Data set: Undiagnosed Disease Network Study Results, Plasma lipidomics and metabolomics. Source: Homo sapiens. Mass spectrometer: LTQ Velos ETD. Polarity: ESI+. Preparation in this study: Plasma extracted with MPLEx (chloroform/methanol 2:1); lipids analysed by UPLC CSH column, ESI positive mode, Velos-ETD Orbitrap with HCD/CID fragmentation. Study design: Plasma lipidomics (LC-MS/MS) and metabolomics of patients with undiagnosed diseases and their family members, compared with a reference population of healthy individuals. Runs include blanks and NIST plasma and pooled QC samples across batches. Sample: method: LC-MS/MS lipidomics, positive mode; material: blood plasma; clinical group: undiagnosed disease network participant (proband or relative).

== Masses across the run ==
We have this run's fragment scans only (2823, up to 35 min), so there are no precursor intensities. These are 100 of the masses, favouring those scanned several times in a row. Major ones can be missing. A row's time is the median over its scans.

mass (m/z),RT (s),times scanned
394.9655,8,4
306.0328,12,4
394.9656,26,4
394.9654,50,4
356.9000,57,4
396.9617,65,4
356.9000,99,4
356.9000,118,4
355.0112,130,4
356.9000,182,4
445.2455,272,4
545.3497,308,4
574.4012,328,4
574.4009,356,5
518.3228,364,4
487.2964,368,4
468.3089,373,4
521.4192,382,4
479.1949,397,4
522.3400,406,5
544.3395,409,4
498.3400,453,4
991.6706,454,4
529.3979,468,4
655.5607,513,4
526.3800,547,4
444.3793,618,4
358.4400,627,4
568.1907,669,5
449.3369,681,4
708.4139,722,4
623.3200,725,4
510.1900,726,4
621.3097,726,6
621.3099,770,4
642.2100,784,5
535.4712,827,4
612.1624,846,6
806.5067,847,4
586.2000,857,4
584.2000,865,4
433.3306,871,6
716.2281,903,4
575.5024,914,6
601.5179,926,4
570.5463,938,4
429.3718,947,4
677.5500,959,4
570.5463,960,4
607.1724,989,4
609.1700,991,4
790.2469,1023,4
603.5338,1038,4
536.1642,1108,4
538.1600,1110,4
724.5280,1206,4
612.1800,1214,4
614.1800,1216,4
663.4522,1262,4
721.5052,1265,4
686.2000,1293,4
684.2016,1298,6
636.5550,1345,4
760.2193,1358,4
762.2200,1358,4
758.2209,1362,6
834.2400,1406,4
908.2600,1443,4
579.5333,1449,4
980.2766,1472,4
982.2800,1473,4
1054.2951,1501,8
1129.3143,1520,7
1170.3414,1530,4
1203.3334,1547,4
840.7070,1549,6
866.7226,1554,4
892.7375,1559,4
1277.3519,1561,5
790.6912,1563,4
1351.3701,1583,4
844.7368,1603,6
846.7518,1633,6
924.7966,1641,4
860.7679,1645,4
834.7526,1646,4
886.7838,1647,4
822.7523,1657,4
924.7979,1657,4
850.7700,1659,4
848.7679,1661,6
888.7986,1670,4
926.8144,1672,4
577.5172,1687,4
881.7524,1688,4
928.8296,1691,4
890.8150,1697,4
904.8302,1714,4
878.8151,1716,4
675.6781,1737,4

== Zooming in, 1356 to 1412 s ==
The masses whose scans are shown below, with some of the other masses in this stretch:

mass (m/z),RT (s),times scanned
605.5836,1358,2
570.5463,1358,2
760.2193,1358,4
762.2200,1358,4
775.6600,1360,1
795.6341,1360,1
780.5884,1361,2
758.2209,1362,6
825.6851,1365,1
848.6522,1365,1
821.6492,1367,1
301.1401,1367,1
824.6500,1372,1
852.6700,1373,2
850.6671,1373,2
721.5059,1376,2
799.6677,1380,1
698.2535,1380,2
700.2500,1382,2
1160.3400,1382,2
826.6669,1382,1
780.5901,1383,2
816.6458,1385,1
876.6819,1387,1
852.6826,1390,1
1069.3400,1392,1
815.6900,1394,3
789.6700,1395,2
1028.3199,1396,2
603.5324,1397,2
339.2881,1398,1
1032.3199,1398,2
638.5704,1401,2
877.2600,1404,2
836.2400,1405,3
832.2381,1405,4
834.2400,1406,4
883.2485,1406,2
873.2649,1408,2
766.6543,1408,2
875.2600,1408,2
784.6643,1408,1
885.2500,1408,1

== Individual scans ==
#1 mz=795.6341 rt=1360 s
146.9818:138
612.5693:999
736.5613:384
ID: C44H89N2NaO6P+; most likely C44H89N2O6P as [M+Na]+. No structure assigned. Confidence 0.77. Class: Sphingolipids.
Peak formulas, by exact mass: 146.9818 C2H5NaO4P+ | 736.5613 C41H80NNaO6P+ loss of C3H9N

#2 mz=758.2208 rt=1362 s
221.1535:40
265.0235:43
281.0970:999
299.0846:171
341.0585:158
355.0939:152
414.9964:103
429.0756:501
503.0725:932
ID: Reads as siloxane background ion. This scan alone may not settle the call. Confidence 0.93.

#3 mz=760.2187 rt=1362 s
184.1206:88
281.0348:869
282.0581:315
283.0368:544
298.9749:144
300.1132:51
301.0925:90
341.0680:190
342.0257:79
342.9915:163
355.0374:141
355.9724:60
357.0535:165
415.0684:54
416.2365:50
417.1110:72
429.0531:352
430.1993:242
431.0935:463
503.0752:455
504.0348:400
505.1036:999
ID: Reads as siloxane background ion. This scan alone may not settle the call. Confidence 0.93.

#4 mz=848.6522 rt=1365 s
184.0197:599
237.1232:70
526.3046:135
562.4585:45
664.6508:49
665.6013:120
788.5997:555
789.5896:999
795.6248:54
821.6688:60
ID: Tentative composition C50H91NO7P+. This scan alone may not settle the call. Some main peaks are unassigned, so the spectrum may be mixed.

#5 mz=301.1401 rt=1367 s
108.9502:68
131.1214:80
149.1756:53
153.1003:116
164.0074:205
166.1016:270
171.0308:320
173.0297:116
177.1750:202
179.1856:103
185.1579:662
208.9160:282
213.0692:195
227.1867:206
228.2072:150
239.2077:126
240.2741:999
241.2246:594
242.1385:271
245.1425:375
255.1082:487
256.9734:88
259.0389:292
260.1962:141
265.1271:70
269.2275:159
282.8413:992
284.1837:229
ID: Tentative composition C16H22NaO4+. This scan alone may not settle the call. Some main peaks are unassigned, so the spectrum may be mixed.

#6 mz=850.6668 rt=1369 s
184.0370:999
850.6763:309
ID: Tentatively the lipid PC 42:3 (C50H94NO8P, [M+H-H2O]+). This scan alone may not settle the call. Confidence 0.66.
Peak formulas, by exact mass: 184.0370 C4H11NO5P+ | 850.6763 C50H93NO7P+ precursor

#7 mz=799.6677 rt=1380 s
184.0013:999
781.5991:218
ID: C46H92N2O6P+; most likely C46H93N2O7P as [M+H-H2O]+. No structure assigned. Confidence 0.74.
Peak formulas, by exact mass: 184.0013 C3H7NO6P+

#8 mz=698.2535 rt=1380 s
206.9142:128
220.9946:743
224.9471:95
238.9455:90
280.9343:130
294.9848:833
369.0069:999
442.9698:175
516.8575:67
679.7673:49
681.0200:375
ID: Reads as siloxane background ion. This scan alone may not settle the call. Confidence 0.93.

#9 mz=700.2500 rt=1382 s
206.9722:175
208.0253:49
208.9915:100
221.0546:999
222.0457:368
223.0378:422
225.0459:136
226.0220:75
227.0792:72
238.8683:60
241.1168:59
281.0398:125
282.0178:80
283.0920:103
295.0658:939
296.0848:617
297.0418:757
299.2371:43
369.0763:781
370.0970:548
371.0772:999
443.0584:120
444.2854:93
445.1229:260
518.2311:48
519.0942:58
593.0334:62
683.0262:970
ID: Reads as siloxane background ion. This scan alone may not settle the call. Confidence 0.93.

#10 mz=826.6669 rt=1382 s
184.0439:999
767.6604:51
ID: Tentative composition C48H93NO7P+. Confidence 0.59.

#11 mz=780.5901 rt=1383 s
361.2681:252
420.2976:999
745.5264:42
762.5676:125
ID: Tentative composition C45H83NO7P+. This scan alone may not settle the call.

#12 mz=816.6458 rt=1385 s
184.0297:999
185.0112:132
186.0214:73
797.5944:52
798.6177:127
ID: Ion formula C46H91NO8P+; adduct and structure open. This scan alone may not settle the call.

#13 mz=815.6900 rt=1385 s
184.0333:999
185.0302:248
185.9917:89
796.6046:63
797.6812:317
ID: Tentative composition C47H94N2O6P+. The selected precursor is its M+2 isotope peak.

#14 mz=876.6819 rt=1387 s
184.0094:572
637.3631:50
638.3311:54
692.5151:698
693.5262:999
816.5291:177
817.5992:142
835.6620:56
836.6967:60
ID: Tentative composition C52H95NO7P+. This scan alone may not settle the call.

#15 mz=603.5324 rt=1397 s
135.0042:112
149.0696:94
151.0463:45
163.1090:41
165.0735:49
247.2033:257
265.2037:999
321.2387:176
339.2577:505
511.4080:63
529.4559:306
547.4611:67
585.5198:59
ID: Ion formula C39H71O4+; adduct and structure open. This scan alone may not settle the call. Some main peaks are unassigned, so the spectrum may be mixed.

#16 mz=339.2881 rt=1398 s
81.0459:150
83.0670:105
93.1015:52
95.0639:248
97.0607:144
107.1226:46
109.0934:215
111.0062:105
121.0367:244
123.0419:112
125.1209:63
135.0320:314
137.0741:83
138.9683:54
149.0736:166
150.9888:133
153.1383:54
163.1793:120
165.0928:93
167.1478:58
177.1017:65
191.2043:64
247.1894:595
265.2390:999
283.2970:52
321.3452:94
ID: Tentative composition C21H39O3+. This scan alone may not settle the call. Some main peaks are unassigned, so the spectrum may be mixed.

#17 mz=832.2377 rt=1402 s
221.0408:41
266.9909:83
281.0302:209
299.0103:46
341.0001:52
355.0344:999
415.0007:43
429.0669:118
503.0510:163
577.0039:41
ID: Reads as siloxane background ion. This scan alone may not settle the call. Confidence 0.93.

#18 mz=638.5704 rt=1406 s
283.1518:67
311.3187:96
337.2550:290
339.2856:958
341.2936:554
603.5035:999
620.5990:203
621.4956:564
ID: Ion formula C39H76NO5+; adduct and structure open. Some main peaks are unassigned, so the spectrum may be mixed.

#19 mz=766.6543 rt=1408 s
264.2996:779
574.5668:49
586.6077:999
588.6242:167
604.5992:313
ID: Ion formula C46H88NO7+; adduct and structure open. This scan alone may not settle the call.

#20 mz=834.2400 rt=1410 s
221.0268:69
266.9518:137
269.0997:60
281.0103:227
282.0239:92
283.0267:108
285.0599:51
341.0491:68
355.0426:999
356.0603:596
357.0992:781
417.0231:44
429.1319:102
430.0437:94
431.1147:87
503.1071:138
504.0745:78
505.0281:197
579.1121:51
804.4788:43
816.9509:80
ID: Reads as siloxane background ion. This scan alone may not settle the call. Confidence 0.93.

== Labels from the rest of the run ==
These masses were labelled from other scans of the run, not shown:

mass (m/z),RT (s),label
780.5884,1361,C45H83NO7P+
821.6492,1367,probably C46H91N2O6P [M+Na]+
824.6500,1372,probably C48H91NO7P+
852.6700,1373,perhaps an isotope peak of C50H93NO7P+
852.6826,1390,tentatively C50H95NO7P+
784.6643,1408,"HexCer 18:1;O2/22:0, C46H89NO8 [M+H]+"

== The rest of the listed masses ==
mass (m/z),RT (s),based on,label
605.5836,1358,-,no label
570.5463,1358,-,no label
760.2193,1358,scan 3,probably a siloxane background ion
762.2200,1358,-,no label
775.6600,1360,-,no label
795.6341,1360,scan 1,probably C44H89N2O6P [M+Na]+
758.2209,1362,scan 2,probably a siloxane background ion
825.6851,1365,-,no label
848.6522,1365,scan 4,tentatively C50H91NO7P+ (the spectrum may be mixed)
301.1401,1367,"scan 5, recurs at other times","tentatively C16H22NaO4+ (the spectrum may be mixed) (perhaps background, or a peak's tail)"
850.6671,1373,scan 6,"tentatively PC 42:3, C50H94NO8P [M+H-H2O]+"
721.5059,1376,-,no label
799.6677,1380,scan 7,probably C46H93N2O7P [M+H-H2O]+
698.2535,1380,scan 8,probably a siloxane background ion
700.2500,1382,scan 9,probably a siloxane background ion
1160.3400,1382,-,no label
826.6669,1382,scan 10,tentatively C48H93NO7P+
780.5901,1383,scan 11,tentatively C45H83NO7P+
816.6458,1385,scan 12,probably C46H91NO8P+
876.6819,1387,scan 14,tentatively C52H95NO7P+
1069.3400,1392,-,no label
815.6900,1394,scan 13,perhaps an isotope peak of C47H94N2O6P+
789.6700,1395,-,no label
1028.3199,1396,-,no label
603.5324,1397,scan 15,probably C39H71O4+ (the spectrum may be mixed)
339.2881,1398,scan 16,tentatively C21H39O3+ (the spectrum may be mixed)
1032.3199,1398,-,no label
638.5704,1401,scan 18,probably C39H76NO5+ (the spectrum may be mixed)
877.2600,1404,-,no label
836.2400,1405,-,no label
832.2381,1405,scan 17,probably a siloxane background ion
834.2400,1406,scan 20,probably a siloxane background ion
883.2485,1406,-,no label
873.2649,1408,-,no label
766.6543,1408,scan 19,probably C46H88NO7+
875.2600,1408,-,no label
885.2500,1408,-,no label